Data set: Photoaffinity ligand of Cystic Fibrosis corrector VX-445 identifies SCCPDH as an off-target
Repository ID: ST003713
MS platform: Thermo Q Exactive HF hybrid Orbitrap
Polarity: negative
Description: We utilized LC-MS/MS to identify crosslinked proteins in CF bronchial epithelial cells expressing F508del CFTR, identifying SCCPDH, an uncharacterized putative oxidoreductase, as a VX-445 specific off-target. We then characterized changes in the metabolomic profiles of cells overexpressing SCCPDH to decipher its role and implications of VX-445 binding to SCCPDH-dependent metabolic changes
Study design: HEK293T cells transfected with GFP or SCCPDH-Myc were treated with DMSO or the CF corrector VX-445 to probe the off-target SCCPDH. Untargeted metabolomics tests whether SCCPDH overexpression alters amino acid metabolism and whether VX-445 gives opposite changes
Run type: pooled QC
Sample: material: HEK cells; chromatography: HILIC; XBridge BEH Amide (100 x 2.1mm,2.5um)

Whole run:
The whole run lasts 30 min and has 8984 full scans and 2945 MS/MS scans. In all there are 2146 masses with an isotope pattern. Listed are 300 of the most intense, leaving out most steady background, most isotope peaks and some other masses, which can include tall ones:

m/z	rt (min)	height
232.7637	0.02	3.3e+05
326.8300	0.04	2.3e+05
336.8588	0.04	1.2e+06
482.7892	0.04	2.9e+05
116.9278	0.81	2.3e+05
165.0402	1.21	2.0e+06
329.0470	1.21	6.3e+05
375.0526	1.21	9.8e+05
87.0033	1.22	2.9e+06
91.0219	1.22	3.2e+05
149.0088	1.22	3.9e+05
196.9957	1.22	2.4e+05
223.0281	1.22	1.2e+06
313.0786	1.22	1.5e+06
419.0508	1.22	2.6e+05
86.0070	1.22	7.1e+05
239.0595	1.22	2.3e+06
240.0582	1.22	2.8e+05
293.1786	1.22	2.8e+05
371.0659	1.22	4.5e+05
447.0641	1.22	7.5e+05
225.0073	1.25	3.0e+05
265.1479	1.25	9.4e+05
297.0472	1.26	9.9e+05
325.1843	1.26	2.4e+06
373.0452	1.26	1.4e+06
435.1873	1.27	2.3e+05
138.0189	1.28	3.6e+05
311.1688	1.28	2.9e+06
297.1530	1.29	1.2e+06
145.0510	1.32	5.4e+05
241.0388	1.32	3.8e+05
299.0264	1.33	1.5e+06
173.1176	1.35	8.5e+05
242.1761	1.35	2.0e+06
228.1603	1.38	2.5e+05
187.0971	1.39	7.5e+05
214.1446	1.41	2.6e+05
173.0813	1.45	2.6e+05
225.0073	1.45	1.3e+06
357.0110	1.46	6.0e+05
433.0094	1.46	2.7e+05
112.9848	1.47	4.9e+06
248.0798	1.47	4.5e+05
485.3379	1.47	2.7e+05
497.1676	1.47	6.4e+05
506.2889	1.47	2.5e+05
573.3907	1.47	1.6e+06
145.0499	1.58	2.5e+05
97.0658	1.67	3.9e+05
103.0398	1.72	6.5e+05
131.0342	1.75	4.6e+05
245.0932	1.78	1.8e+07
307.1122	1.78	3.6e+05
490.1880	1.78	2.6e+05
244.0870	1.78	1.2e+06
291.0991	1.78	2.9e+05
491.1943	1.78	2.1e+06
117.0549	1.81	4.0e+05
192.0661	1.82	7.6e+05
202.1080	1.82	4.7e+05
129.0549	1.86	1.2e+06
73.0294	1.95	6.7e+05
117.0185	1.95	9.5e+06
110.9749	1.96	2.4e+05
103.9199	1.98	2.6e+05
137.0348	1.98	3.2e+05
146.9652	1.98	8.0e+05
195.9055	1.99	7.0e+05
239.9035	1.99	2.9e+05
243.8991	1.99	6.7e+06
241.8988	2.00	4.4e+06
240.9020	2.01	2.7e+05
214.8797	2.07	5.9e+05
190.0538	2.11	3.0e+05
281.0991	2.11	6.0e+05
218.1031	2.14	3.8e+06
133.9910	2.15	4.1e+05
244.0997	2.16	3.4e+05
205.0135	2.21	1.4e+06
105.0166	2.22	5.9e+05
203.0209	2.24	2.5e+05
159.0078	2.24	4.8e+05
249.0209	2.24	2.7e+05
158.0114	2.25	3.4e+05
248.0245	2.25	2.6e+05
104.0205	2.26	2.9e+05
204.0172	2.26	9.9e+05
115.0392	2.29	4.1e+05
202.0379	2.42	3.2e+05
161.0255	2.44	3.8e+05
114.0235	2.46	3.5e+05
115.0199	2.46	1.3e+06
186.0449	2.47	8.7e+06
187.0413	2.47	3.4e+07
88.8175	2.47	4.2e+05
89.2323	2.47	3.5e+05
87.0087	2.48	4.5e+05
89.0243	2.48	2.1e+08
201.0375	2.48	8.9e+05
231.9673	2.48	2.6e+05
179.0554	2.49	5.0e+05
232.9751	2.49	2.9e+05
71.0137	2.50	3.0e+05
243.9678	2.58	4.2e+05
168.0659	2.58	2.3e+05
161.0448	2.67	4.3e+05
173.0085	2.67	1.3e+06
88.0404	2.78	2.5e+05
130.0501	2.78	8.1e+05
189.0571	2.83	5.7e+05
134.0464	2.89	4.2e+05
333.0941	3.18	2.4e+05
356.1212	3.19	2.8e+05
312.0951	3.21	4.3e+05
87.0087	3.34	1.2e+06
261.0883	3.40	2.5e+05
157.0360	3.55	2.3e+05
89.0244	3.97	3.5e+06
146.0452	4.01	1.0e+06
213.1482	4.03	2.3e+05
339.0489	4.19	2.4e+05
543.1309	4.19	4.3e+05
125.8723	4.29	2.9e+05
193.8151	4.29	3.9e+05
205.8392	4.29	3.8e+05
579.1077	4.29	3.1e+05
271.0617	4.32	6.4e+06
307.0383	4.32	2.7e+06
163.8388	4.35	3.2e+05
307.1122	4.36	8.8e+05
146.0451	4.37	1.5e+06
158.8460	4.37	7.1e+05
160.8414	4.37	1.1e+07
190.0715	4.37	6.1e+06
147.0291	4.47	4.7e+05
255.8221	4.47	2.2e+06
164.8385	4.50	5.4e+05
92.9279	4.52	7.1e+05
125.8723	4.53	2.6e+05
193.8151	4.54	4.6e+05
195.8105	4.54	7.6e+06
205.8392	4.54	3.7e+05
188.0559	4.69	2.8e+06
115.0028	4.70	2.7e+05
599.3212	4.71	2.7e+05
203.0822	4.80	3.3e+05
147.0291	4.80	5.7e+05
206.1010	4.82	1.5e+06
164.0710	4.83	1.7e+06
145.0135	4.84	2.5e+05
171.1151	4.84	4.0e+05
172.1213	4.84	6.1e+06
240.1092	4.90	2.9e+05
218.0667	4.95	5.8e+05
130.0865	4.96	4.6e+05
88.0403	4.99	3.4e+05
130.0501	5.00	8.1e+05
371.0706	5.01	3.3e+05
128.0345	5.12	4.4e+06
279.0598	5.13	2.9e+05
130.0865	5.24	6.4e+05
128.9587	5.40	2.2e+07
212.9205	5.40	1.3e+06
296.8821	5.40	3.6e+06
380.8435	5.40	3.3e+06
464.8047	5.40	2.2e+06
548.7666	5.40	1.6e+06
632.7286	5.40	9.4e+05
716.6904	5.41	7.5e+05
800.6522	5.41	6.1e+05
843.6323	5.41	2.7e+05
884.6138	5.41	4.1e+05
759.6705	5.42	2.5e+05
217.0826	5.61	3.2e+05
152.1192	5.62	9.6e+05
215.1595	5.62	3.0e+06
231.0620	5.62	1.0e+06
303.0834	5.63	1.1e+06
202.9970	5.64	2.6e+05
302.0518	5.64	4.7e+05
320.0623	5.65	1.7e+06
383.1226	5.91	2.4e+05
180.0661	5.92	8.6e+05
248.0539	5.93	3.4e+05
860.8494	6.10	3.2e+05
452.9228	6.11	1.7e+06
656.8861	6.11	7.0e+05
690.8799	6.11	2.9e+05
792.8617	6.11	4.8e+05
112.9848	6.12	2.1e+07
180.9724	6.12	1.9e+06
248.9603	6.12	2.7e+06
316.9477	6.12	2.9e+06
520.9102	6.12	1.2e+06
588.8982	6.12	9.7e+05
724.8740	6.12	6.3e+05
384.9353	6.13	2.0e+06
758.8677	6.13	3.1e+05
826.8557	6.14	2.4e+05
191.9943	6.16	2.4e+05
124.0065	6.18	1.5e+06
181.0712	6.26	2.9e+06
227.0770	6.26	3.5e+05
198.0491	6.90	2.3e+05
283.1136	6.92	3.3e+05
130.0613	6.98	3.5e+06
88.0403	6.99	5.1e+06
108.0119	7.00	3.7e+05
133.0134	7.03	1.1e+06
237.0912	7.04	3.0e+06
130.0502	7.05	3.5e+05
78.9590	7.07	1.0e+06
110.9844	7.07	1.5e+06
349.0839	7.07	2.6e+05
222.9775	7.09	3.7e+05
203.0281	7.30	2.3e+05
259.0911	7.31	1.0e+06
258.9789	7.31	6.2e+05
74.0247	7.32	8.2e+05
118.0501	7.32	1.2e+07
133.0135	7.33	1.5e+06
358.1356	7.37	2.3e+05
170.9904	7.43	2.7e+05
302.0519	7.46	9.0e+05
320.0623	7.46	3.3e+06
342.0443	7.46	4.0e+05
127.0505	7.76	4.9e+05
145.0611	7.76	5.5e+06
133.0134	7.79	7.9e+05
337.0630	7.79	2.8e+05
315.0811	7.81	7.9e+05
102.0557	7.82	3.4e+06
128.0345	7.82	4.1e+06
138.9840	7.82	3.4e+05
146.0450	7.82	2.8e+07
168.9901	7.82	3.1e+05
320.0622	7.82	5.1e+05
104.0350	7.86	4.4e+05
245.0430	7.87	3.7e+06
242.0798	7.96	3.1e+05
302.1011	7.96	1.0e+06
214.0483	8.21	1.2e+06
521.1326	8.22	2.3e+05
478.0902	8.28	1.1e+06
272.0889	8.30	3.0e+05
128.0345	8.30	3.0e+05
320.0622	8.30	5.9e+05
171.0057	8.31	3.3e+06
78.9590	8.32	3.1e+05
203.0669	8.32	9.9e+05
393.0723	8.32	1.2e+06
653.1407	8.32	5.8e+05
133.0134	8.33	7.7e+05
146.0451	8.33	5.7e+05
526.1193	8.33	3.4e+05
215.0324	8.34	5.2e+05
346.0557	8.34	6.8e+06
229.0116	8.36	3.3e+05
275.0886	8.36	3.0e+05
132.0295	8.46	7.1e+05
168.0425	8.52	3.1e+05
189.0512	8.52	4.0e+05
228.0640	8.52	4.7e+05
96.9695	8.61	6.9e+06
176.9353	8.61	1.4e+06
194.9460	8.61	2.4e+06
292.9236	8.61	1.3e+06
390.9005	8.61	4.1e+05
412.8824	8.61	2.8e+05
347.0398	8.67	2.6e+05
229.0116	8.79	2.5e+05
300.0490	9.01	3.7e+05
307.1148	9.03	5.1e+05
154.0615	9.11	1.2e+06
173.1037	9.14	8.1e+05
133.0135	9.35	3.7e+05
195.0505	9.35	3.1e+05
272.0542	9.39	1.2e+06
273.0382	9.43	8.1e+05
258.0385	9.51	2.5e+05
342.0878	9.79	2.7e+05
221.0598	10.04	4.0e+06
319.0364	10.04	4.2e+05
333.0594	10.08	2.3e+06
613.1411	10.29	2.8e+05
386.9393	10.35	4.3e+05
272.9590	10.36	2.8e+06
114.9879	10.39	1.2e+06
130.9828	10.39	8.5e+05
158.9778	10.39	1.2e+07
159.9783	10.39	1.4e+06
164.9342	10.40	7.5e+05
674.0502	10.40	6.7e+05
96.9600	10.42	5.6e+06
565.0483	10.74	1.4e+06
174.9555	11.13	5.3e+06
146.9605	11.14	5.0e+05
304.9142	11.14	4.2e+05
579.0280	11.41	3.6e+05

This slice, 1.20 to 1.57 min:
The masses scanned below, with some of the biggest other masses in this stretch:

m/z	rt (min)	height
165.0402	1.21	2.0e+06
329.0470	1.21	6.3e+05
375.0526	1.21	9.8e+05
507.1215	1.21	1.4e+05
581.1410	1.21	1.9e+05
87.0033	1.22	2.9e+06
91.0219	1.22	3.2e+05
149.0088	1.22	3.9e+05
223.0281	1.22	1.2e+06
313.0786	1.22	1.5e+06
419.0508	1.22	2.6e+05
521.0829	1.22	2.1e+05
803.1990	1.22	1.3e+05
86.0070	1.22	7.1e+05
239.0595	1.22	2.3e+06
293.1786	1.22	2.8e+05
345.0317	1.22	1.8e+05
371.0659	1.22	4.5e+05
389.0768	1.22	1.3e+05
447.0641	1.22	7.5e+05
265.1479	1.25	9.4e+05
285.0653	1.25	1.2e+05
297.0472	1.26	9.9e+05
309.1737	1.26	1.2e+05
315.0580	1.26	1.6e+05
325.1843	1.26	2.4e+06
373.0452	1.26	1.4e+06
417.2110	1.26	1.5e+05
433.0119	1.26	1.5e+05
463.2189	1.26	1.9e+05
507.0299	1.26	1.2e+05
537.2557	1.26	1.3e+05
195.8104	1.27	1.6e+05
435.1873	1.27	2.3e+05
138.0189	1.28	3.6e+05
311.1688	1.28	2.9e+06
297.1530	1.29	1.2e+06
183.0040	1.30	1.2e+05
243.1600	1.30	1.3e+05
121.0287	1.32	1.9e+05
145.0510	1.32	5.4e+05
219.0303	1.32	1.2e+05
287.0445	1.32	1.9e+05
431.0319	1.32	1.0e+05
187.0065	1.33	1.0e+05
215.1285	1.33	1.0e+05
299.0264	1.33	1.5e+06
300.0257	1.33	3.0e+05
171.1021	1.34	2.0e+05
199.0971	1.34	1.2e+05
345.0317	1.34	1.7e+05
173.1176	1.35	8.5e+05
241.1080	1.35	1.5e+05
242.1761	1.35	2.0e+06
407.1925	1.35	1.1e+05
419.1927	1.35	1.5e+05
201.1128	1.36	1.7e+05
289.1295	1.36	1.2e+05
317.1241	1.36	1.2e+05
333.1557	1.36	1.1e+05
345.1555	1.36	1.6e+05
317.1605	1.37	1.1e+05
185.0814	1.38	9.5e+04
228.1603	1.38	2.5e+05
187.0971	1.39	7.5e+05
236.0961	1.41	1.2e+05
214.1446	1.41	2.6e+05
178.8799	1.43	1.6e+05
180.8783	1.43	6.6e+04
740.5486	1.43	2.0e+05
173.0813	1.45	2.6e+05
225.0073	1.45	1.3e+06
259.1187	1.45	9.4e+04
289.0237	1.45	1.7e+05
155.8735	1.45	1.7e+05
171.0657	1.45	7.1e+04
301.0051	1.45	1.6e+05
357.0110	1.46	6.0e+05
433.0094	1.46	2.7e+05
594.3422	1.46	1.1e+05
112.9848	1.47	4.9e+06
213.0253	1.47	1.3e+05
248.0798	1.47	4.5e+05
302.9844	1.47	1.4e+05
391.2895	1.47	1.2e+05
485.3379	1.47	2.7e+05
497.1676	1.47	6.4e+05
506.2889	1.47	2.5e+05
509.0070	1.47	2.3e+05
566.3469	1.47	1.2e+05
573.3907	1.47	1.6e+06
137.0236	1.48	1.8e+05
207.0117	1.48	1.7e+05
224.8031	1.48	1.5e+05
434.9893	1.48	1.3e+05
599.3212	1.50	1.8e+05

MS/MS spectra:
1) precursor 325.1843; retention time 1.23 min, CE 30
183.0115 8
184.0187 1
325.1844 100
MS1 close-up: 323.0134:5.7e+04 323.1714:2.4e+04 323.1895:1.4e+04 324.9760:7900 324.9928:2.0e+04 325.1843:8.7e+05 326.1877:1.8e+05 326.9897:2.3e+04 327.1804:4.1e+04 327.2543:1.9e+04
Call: C18H29O3S-; most likely C18H30O3S as [M-H]-. No structure assigned. Estimated probability 1.00. Class: Benzene and substituted derivatives.
Candidates for C18H30O3S [M-H]-, with the chance of each:
- 4-dodecan-3-ylbenzenesulfonic acid, CCCCCCCCCC(CC)c1ccc(S(=O)(=O)O)cc1, p=0.17
- 4-dodecan-6-ylbenzenesulfonic acid, CCCCCCC(CCCCC)c1ccc(S(=O)(=O)O)cc1, p=0.12
- 4-dodecan-2-ylbenzenesulfonic acid, CCCCCCCCCCC(C)c1ccc(S(=O)(=O)O)cc1, p=0.06
- Dodecylbenzenesulfonic acid, CCCCCCCCCCCCc1ccc(S(=O)(=O)O)cc1, p=0.05
- not listed, p=0.60
Peak assignments:
- 183.0115 = C8H7O3S-
- 325.1844 = C18H29O3S- (precursor)

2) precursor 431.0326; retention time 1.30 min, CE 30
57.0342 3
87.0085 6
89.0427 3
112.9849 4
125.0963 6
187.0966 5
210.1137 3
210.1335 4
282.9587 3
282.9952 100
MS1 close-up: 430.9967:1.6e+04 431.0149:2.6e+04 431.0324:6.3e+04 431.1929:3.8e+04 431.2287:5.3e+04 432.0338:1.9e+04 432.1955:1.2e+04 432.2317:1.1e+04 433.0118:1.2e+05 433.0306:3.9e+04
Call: Formula candidates: C14H15N4O8S2- 0.26. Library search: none. The spectrum may be mixed.

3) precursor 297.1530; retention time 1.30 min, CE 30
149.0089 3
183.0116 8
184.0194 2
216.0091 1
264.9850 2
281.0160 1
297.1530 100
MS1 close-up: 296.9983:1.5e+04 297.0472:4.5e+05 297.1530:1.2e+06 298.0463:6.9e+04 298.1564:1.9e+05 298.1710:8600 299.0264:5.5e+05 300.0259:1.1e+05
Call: Tentatively 4-decan-3-ylbenzenesulfonic acid, CCCCCCCC(CC)c1ccc(S(=O)(=O)O)cc1 or a related isomer (C16H26O3S, [M-H]-). Estimated probability 0.51.
Candidates for C16H26O3S [M-H]-, with the chance of each:
- 4-decan-3-ylbenzenesulfonic acid, CCCCCCCC(CC)c1ccc(S(=O)(=O)O)cc1, p=0.08
- 4-decan-2-ylbenzenesulfonic acid, CCCCCCCCC(C)c1ccc(S(=O)(=O)O)cc1, p=0.03
- not listed, p=0.89
Peak assignments:
- 183.0116 = C8H7O3S-
- 297.1530 = C16H25O3S- (precursor)

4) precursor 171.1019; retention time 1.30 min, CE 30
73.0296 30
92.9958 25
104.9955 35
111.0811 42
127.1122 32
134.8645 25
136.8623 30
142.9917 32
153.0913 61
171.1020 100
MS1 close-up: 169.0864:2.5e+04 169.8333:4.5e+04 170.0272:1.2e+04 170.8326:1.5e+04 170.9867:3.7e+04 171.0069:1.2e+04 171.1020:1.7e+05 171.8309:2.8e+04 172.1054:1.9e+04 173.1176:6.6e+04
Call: Ion formula probably C9H15O3-. Estimated probability 0.86.
Peak assignments:
- 73.0296 = C3H5O2- (loss of C6H10O)
- 111.0811 = C7H11O- (loss of C2H4O2)
- 127.1122 = C8H15O- (loss of CO2)
- 153.0913 = C9H13O2- (loss of H2O)
- 171.1020 = C9H15O3- (precursor)

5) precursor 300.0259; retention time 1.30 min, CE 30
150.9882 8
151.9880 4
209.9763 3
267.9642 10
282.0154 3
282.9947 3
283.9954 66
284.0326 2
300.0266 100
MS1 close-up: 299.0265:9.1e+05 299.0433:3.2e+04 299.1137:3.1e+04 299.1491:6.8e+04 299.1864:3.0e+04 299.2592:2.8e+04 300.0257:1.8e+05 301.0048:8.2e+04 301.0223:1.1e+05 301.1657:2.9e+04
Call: Formula candidates: C11H11NO7P- 0.24. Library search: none.

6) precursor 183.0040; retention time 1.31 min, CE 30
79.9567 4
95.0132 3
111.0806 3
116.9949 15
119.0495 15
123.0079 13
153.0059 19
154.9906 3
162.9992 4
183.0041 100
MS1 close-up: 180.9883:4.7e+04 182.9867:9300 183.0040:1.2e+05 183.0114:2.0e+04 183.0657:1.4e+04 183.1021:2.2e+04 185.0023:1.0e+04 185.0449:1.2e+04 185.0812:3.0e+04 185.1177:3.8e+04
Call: C6H3N2O5-; most likely C6H4N2O5 as [M-H]-. No structure assigned.

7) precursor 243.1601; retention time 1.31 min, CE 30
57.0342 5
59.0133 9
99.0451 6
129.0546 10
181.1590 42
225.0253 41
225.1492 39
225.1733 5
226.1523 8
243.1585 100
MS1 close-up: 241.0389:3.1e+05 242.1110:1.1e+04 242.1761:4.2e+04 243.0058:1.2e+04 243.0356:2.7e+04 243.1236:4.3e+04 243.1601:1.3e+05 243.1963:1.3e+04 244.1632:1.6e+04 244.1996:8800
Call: The ion is C13H23O4-. Estimated probability 1.00.
Candidates for C13H24O4 [M-H]-, with the chance of each:
- Brassylic acid, O=C(O)CCCCCCCCCCCC(=O)O, p=0.45
- not listed, p=0.55
Peak assignments:
- 57.0342 = C3H5O-
- 59.0133 = C2H3O2-
- 99.0451 = C5H7O2-
- 129.0546 = C6H9O3-
- 181.1590 = C12H21O- (loss of CH2O3)
- 225.1492 = C13H21O3- (loss of H2O)
- 243.1585 = C13H23O4- (precursor)

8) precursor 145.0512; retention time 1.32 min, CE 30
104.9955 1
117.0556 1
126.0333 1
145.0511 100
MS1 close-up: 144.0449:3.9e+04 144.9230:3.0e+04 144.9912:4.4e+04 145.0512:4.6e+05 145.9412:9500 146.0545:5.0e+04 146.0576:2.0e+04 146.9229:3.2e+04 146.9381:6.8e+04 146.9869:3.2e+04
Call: Ion formula probably C6H9O4-. Estimated probability 0.72.
Peak assignments:
- 117.0556 = C5H9O3- (loss of CO)
- 145.0511 = C6H9O4- (precursor)

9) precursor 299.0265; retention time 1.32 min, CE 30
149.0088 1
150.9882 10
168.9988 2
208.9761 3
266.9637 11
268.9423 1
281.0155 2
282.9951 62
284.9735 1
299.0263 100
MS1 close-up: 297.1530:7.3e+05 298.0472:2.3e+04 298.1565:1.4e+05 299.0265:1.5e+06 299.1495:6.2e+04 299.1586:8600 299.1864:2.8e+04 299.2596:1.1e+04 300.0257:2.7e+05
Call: Formula candidates: C8H11O12- 0.66; C10H11N4O3S2- 0.22. If right, neutral C8H12O12, [M-H]-. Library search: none.

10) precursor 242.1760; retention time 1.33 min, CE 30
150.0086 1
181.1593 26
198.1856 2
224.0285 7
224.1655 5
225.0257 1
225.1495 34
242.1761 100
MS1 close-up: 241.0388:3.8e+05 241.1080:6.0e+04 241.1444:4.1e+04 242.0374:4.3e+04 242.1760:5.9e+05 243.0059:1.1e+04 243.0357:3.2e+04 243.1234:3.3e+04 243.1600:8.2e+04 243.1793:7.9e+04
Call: C13H24NO3-; most likely C13H25NO3 as [M-H]-. No structure assigned. Estimated probability 0.99. Class: Fatty Acyls.
Candidates for C13H25NO3 [M-H]-, with the chance of each:
- 13-amino-13-oxotridecanoic acid, NC(=O)CCCCCCCCCCCC(=O)O (in silico), p=0.17
- not listed, p=0.83
Peak assignments:
- 181.1593 = C12H21O- (loss of CH3NO2)
- 198.1856 = C12H24NO- (loss of CO2)
- 224.1655 = C13H22NO2- (loss of H2O)
- 225.1495 = C13H21O3- (loss of NH3)
- 242.1761 = C13H24NO3- (precursor)

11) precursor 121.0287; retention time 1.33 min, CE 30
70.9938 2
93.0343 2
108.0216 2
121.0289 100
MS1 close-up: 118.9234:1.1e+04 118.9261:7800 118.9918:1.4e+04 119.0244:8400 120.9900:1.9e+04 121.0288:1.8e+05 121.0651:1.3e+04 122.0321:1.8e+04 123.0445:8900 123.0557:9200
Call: C7H5O2-; most likely C7H6O2 as [M-H]-. No structure assigned. Estimated probability 0.80.
Peak assignments:
- 93.0343 = C6H5O- (loss of CO)
- 121.0289 = C7H5O2- (precursor)

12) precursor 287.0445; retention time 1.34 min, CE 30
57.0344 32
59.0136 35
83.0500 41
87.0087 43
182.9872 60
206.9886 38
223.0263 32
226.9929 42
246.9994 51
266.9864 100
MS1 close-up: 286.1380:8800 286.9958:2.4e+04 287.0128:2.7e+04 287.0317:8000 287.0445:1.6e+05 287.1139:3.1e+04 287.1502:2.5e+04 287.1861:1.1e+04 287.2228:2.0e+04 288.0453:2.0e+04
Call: Neutral losses: CH2O2 + H2O to 223.0263. No formula scored well. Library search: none. The spectrum may be mixed.

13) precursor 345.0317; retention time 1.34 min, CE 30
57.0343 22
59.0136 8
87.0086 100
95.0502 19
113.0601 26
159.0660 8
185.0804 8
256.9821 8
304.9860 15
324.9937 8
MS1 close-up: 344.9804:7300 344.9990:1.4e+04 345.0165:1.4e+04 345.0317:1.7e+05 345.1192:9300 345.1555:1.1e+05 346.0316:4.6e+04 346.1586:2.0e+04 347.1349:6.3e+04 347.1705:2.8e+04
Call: Formula candidates: C10H9N4O10- 0.48. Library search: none.

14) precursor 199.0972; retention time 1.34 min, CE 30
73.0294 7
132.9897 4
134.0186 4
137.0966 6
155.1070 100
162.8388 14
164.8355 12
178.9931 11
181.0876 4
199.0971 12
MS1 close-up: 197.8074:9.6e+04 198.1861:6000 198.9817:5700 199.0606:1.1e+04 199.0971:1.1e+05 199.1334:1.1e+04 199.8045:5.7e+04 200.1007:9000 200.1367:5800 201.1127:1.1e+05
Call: The ion is C10H15O4-. Estimated probability 1.00.
Peak assignments:
- 73.0294 = C3H5O2-
- 137.0966 = C9H13O- (loss of CH2O3)
- 155.1070 = C9H15O2- (loss of CO2)
- 199.0971 = C10H15O4- (precursor)

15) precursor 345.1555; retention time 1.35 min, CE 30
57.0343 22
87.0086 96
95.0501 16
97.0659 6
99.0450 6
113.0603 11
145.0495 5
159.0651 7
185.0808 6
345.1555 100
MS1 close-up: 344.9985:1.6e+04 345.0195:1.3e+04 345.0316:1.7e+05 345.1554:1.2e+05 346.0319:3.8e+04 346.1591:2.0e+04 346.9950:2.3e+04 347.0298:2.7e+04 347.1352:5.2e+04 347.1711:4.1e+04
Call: Formula candidates: C16H25O8- 0.84. If C16H25O8-: peaks explained: 185.0808 C9H13O4-, 159.0651 C7H11O4-, 145.0495 C6H9O4-, 113.0603 C6H9O2-, 99.0450 C5H7O2-, 97.0659 C6H9O-, 95.0501 C6H7O-, 87.0086 C3H3O3-, 57.0343 C3H5O-. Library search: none. The spectrum may be mixed.

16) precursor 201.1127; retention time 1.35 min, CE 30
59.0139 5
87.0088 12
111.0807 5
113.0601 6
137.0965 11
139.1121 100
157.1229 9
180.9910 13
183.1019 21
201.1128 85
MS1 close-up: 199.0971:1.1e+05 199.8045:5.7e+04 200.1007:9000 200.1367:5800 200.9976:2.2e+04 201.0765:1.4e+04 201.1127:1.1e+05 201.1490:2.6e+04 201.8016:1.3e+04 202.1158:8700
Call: The ion is C10H17O4-. Estimated probability 0.92.
Peak assignments:
- 59.0139 = C2H3O2-
- 87.0088 = C3H3O3-
- 111.0807 = C7H11O- (loss of C3H6O3)
- 113.0601 = C6H9O2- (loss of C4H8O2)
- 137.0965 = C9H13O- (loss of CH2O2 + H2O)
- 139.1121 = C9H15O- (loss of CH2O3)
- 157.1229 = C9H17O2- (loss of CO2)
- 183.1019 = C10H15O3- (loss of H2O)
- 201.1128 = C10H17O4- (precursor)

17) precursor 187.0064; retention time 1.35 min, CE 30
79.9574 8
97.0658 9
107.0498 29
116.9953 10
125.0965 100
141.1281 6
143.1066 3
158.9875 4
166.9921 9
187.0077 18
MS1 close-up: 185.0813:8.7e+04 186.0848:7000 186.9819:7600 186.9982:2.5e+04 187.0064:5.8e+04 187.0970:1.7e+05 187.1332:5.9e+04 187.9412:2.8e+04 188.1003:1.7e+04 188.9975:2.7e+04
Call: C7H7O4S-; most likely C7H8O4S as [M-H]-. No structure assigned. The spectrum may be mixed.

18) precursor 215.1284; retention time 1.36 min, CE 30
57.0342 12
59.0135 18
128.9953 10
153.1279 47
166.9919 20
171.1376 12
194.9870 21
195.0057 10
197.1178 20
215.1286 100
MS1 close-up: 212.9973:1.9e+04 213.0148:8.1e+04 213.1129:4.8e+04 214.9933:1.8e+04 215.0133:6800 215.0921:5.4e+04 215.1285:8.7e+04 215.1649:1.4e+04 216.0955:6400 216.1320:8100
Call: C11H19O4-; most likely C11H20O4 as [M-H]-. No structure assigned. Estimated probability 0.94. Class: Fatty Acyls.
Candidates for C11H20O4 [M-H]-, with the chance of each:
- Undecanedioic acid, O=C(O)CCCCCCCCCC(=O)O, p=0.24
- not listed, p=0.76
Peak assignments:
- 57.0342 = C3H5O-
- 59.0135 = C2H3O2-
- 153.1279 = C10H17O- (loss of CH2O3)
- 171.1376 = C10H19O2- (loss of CO2)
- 197.1178 = C11H17O3- (loss of H2O)
- 215.1286 = C11H19O4- (precursor)

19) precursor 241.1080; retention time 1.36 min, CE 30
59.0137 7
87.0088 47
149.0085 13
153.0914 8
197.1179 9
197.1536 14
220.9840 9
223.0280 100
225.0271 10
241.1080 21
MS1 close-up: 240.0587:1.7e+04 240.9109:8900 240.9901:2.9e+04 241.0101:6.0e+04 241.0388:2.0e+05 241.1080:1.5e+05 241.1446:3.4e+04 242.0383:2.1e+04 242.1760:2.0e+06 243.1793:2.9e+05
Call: Ion formula probably C12H17O5-. This ion alone may not settle the call. Some main peaks are unassigned, so the spectrum may be mixed. The spectrum may be mixed.

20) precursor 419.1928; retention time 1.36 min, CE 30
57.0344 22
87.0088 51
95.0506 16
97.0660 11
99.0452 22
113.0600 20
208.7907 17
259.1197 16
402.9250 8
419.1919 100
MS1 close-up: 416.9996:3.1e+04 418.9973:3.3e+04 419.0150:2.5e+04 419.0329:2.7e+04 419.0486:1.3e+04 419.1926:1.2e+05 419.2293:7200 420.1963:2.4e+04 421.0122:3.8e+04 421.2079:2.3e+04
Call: Formula candidates: C19H31O10- 0.63; C20H27N4O6- 0.13. If C19H31O10-: assigned ions: 259.1197 C12H19O6-, 113.0600 C6H9O2-, 99.0452 C5H7O2-, 97.0660 C6H9O-, 95.0506 C6H7O-, 87.0088 C3H3O3-, 57.0344 C3H5O-. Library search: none.

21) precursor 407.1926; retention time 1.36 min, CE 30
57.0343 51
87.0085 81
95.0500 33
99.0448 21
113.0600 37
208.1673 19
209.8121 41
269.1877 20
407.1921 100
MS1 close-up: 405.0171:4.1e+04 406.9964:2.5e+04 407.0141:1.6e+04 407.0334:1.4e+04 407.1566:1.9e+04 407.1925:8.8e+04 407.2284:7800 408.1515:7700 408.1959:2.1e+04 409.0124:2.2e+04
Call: Ion formula probably C18H31O10-. Estimated probability 0.80.
Peak assignments:
- 57.0343 = C3H5O-
- 87.0085 = C3H3O3-
- 95.0500 = C6H7O-
- 99.0448 = C5H7O2-
- 113.0600 = C6H9O2-
- 407.1921 = C18H31O10- (precursor)

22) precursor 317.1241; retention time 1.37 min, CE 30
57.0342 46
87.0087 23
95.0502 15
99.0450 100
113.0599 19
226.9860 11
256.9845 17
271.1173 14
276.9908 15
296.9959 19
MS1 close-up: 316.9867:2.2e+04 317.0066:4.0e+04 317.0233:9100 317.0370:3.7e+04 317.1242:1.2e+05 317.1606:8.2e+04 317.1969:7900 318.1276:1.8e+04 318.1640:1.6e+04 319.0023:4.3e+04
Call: The ion is C14H21O8-. Estimated probability 0.92.
Peak assignments:
- 57.0342 = C3H5O-
- 87.0087 = C3H3O3-
- 95.0502 = C6H7O-
- 99.0450 = C5H7O2-
- 113.0599 = C6H9O2-
- 271.1173 = C13H19O6- (loss of CH2O2)

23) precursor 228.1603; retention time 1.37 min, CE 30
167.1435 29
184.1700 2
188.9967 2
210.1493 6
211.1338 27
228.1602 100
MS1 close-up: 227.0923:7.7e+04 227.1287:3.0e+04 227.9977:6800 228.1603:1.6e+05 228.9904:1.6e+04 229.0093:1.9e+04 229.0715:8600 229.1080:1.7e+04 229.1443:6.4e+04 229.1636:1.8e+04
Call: C12H22NO3-; most likely C12H23NO3 as [M-H]-. No structure assigned. Estimated probability 1.00. Class: Fatty Acyls.
Candidates for C12H23NO3 [M-H]-, with the chance of each:
- 12-amino-12-oxododecanoic acid, NC(=O)CCCCCCCCCCC(=O)O (in silico), p=0.12
- not listed, p=0.88
Peak assignments:
- 167.1435 = C11H19O- (loss of CH3NO2)
- 184.1700 = C11H22NO- (loss of CO2)
- 210.1493 = C12H20NO2- (loss of H2O)
- 211.1338 = C12H19O3- (loss of NH3)
- 228.1602 = C12H22NO3- (precursor)

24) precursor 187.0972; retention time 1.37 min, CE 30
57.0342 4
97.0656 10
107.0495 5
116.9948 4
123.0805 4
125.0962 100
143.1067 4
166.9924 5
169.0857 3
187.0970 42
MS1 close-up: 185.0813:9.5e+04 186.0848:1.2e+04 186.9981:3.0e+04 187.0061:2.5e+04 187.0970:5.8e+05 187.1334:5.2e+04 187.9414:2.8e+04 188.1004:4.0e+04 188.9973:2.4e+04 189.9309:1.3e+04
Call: C9H16O4, seen as [M-H]-; assigned to Azelaic acid, O=C(O)CCCCCCCC(=O)O. Estimated probability 0.90. Class: Fatty Acyls.
Candidates for C9H16O4 [M-H]-, with the chance of each:
- Azelaic acid, O=C(O)CCCCCCCC(=O)O, p=0.90
- not listed, p=0.10
Peak assignments:
- 97.0656 = C6H9O- (loss of C3H6O3)
- 107.0495 = C7H7O-
- 123.0805 = C8H11O- (loss of CH2O2 + H2O)
- 125.0962 = C8H13O- (loss of CH2O3)
- 187.0970 = C9H15O4- (precursor)

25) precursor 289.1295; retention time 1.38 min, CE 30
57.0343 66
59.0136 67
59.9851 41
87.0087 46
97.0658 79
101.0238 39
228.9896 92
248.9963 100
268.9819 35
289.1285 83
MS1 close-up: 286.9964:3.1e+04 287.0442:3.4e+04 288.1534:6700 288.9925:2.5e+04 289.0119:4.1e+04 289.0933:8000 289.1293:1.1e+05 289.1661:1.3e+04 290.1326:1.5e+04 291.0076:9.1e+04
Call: Ion formula probably C13H21O7-. This spectrum alone may not be enough to confirm it. Estimated probability 0.81.
Peak assignments:
- 57.0343 = C3H5O-
- 59.0136 = C2H3O2-
- 87.0087 = C3H3O3-
- 97.0658 = C6H9O-
- 101.0238 = C4H5O3-
- 289.1285 = C13H21O7- (precursor)

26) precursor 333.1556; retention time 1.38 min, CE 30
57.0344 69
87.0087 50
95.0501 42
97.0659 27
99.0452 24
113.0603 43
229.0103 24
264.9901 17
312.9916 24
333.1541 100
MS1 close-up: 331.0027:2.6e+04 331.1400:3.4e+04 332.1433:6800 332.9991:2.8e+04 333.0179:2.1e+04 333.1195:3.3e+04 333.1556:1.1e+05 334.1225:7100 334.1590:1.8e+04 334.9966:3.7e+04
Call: Ion formula probably C15H25O8-. This spectrum alone may not be enough to confirm it. Estimated probability 0.73.
Peak assignments:
- 57.0344 = C3H5O-
- 87.0087 = C3H3O3-
- 95.0501 = C6H7O-
- 97.0659 = C6H9O-
- 99.0452 = C5H7O2-
- 113.0603 = C6H9O2-
- 333.1541 = C15H25O8- (precursor)

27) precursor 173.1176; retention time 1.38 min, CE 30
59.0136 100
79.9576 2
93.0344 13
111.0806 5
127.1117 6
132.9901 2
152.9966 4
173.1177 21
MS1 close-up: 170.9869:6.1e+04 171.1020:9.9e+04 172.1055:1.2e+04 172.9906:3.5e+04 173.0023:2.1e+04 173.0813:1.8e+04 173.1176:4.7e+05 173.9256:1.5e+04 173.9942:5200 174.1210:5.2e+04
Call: Level 4: C9H17O3-.
Peak assignments:
- 59.0136 = C2H3O2-
- 93.0344 = C6H5O-
- 111.0806 = C7H11O- (loss of C2H6O2)
- 127.1117 = C8H15O- (loss of CH2O2)
- 173.1177 = C9H17O3- (precursor)

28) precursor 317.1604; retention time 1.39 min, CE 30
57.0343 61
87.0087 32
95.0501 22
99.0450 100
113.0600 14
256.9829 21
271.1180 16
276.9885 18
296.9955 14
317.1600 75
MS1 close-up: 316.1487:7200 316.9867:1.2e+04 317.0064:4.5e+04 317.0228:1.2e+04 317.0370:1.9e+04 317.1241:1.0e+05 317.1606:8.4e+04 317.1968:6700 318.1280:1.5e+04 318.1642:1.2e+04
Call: Formula candidates: C15H25O7- 0.71. If C15H25O7-: assigned product ions: 271.1180 C13H19O6-, 113.0600 C6H9O2-, 99.0450 C5H7O2-, 95.0501 C6H7O-, 87.0087 C3H3O3-, 57.0343 C3H5O-. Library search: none. The spectrum may be mixed.

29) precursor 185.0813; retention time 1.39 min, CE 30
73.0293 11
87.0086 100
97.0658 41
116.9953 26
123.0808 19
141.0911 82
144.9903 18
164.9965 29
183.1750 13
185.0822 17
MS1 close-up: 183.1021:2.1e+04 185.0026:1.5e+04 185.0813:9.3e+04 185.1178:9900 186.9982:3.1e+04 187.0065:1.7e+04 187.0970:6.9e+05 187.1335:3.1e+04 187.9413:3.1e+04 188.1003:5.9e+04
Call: The ion is C9H13O4-. Estimated probability 1.00.
Peak assignments:
- 73.0293 = C3H5O2-
- 87.0086 = C3H3O3- (loss of C6H10O)
- 97.0658 = C6H9O- (loss of C3H4O3)
- 123.0808 = C8H11O- (loss of CH2O3)
- 141.0911 = C8H13O2- (loss of CO2)
- 185.0822 = C9H13O4- (precursor)

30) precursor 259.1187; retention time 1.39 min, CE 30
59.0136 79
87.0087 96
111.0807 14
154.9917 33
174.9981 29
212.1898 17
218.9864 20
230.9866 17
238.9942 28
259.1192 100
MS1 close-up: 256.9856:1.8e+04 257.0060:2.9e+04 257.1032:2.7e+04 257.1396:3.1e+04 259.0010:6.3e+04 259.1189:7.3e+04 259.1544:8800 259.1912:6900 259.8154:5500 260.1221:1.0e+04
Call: Ion formula probably C12H19O6-. Estimated probability 0.82. The spectrum may be mixed.
Peak assignments:
- 59.0136 = C2H3O2-
- 87.0087 = C3H3O3-
- 111.0807 = C7H11O-
- 259.1192 = C12H19O6- (precursor)

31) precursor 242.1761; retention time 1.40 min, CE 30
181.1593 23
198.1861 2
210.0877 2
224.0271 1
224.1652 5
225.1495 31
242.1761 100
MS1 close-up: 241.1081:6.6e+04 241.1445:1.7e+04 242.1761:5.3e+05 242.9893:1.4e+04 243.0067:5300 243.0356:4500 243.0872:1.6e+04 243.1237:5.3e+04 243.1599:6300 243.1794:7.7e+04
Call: C13H24NO3-; most likely C13H25NO3 as [M-H]-. No structure assigned. Estimated probability 1.00.
Candidates for C13H25NO3 [M-H]-, with the chance of each:
- 13-amino-13-oxotridecanoic acid, NC(=O)CCCCCCCCCCCC(=O)O (in silico), p=0.17
- not listed, p=0.83
Peak assignments:
- 181.1593 = C12H21O- (loss of CH3NO2)
- 198.1861 = C12H24NO- (loss of CO2)
- 224.1652 = C13H22NO2- (loss of H2O)
- 225.1495 = C13H21O3- (loss of NH3)
- 242.1761 = C13H24NO3- (precursor)

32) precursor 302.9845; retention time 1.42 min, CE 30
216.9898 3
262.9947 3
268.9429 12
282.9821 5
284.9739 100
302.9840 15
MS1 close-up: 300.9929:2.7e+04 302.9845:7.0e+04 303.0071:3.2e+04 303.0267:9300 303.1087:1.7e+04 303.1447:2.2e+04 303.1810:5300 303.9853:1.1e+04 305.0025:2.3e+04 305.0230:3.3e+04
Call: Reads as inorganic or metal-containing ion. Estimated probability 0.80. The spectrum may be mixed.

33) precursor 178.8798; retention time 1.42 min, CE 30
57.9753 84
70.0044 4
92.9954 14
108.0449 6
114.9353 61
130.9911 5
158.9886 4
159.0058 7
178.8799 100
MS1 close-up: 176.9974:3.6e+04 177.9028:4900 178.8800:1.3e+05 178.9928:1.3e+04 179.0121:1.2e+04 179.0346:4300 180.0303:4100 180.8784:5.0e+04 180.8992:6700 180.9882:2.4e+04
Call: Reads as inorganic or metal-containing ion. Estimated probability 0.80.

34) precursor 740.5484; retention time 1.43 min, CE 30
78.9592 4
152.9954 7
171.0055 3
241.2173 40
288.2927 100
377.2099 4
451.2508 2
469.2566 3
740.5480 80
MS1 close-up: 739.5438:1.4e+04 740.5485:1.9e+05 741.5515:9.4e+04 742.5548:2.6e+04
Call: Formula candidates: C38H79NO10P- 0.19. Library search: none.

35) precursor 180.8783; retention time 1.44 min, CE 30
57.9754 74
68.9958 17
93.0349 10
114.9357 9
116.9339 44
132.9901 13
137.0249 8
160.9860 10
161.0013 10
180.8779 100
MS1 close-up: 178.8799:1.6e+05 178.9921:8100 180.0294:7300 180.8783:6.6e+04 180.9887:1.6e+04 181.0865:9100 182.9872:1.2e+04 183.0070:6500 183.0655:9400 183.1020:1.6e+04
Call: Reads as inorganic or metal-containing ion. Estimated probability 0.80.

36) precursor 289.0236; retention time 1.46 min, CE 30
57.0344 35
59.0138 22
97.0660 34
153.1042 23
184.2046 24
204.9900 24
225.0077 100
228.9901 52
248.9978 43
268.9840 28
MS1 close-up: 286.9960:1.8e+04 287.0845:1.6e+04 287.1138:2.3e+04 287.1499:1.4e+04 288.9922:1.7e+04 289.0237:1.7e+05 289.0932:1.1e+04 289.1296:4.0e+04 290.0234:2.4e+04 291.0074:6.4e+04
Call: Neutral losses: CH2O2 + H2O to 225.0077. No formula scored well. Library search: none.

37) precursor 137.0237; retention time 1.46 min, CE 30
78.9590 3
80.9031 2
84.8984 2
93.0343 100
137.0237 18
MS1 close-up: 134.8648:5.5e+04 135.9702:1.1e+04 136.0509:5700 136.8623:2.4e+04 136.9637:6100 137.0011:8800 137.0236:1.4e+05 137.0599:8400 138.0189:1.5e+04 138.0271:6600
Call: C7H5O3-; most likely C7H6O3 as [M-H]-. No structure assigned. Estimated probability 0.85.
Candidates for C7H6O3 [M-H]-, with the chance of each:
- Salicylic acid, O=C(O)c1ccccc1O, p=0.32
- 4-Hydroxybenzoic acid, O=C(O)c1ccc(O)cc1, p=0.04
- not listed, p=0.64
Peak assignments:
- 93.0343 = C6H5O- (loss of CO2)
- 137.0237 = C7H5O3- (precursor)

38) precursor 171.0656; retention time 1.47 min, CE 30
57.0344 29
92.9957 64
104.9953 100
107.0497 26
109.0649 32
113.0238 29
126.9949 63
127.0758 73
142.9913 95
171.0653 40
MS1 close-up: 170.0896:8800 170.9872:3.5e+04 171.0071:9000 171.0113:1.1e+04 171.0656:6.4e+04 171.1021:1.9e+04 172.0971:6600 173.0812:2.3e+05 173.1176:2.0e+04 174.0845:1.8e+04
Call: Neutral losses: CO2 to 127.0758. No formula scored well. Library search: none. The spectrum may be mixed.

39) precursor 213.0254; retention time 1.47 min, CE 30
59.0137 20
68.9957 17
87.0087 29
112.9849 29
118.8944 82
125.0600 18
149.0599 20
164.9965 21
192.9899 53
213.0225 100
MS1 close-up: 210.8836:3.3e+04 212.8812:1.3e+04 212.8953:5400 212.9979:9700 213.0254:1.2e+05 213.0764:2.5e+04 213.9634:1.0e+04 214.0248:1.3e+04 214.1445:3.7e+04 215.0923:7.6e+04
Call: No formula scored well. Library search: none.

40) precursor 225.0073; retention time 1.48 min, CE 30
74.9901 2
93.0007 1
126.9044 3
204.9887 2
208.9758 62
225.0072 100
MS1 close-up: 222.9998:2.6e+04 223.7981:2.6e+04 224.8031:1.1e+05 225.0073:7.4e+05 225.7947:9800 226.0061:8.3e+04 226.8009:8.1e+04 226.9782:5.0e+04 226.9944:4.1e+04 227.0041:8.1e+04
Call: Formula candidates: C6H9O7S- 0.83. If right, neutral C6H10O7S, [M-H]-. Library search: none.

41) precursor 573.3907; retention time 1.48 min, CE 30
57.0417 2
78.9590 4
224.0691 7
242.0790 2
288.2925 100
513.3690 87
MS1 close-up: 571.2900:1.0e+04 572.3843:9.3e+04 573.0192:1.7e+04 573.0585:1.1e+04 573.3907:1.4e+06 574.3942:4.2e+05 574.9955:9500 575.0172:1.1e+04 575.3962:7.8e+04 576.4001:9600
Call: Neutral losses: C2H4O2 to 513.3690. Formula candidates: C31H58O7P- 0.69; C33H53N2O6- 0.20. If right, neutral C31H59O7P, [M-H]-. If C31H58O7P-: fragments: 513.3690 C29H54O5P-, 78.9590 O3P-. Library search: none.

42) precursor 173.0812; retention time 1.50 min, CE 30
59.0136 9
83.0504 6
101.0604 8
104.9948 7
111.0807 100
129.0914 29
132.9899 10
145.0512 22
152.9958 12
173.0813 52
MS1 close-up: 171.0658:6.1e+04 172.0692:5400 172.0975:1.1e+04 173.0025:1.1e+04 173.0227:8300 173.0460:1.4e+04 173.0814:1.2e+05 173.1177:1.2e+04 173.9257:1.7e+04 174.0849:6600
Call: The ion is C8H13O4-. Estimated probability 1.00. Class: Fatty Acyls.
Peak assignments:
- 59.0136 = C2H3O2-
- 83.0504 = C5H7O- (loss of C3H6O3)
- 101.0604 = C5H9O2- (loss of C3H4O2)
- 111.0807 = C7H11O- (loss of CH2O3)
- 129.0914 = C7H13O2- (loss of CO2)
- 145.0512 = C6H9O4- (loss of C2H4)
- 173.0813 = C8H13O4- (precursor)

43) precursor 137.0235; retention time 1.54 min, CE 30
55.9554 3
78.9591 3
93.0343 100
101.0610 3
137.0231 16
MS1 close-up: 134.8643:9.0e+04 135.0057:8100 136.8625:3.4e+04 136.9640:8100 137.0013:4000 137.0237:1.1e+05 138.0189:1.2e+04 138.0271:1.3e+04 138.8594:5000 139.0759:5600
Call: C7H5O3-; most likely C7H6O3 as [M-H]-. No structure assigned. Estimated probability 0.91.
Candidates for C7H6O3 [M-H]-, with the chance of each:
- Salicylic acid, O=C(O)c1ccccc1O, p=0.32
- 4-Hydroxybenzoic acid, O=C(O)c1ccc(O)cc1, p=0.03
- not listed, p=0.65
Peak assignments:
- 93.0343 = C6H5O- (loss of CO2)
- 137.0231 = C7H5O3- (precursor)

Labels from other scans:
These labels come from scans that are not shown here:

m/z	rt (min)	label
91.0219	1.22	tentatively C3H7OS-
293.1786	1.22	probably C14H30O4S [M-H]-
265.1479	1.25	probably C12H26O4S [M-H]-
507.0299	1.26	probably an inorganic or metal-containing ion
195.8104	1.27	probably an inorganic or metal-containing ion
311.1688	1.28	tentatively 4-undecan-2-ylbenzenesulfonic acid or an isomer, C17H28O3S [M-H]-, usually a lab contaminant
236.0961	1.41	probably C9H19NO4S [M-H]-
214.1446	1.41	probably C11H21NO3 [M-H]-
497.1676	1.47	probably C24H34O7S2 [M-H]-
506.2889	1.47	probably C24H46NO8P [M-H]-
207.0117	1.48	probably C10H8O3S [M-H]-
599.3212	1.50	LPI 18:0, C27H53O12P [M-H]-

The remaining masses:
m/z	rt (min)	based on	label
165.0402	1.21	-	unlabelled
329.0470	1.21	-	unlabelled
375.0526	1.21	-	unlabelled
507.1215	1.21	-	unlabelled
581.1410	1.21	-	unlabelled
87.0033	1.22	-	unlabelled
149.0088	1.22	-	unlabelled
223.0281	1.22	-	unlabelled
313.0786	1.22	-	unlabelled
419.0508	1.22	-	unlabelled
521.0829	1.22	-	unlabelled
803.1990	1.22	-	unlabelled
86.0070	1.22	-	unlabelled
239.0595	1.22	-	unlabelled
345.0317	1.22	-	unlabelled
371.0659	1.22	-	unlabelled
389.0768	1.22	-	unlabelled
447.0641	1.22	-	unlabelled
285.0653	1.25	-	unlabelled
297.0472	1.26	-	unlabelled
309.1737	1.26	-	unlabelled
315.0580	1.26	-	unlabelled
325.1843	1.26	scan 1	probably C18H30O3S [M-H]-
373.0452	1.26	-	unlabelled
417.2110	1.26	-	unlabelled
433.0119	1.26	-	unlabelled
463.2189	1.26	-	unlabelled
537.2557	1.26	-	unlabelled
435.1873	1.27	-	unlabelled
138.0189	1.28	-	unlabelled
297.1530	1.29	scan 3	tentatively 4-decan-3-ylbenzenesulfonic acid or an isomer, C16H26O3S [M-H]-, usually a lab contaminant
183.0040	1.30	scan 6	probably C6H4N2O5 [M-H]-
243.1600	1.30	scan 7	C13H23O4-
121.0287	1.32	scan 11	probably C7H6O2 [M-H]-
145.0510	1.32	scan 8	tentatively C6H9O4-
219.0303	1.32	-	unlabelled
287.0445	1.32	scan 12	unlabelled
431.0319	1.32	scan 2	unlabelled
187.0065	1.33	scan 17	probably C7H8O4S [M-H]- (the spectrum may be mixed)
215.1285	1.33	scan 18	probably C11H20O4 [M-H]-
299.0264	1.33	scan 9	unlabelled
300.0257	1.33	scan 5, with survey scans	probably an isotope peak of 299.0264
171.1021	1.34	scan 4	tentatively C9H15O3-
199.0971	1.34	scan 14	C10H15O4-
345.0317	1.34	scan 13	unlabelled
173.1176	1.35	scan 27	C9H17O3-
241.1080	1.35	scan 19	tentatively C12H17O5- (the spectrum may be mixed)
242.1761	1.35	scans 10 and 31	probably C13H25NO3 [M-H]-
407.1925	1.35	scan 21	tentatively C18H31O10-
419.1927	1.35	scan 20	unlabelled
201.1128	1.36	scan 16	C10H17O4-
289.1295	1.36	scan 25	tentatively C13H21O7-
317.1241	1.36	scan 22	C14H21O8-
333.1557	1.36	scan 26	tentatively C15H25O8-
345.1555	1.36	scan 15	unlabelled
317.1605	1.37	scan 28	unlabelled
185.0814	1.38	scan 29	C9H13O4-
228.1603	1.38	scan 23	probably C12H23NO3 [M-H]-
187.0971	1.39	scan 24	Azelaic acid, C9H16O4 [M-H]-
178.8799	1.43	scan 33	probably an inorganic or metal-containing ion
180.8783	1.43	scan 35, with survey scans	probably an isotope peak of 178.8799
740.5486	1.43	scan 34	unlabelled
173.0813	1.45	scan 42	C8H13O4-
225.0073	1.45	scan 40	unlabelled
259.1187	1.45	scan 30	tentatively C12H19O6- (the spectrum may be mixed)
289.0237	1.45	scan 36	unlabelled
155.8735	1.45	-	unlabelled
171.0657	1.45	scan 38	unlabelled
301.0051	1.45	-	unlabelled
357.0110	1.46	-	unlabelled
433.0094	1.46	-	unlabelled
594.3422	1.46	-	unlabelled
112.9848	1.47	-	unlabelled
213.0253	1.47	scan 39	unlabelled
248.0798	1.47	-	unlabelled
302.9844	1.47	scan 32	probably an inorganic or metal-containing ion
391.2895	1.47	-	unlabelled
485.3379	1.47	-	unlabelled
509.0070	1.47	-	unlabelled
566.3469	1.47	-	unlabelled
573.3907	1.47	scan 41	unlabelled
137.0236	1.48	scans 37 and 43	probably C7H6O3 [M-H]-
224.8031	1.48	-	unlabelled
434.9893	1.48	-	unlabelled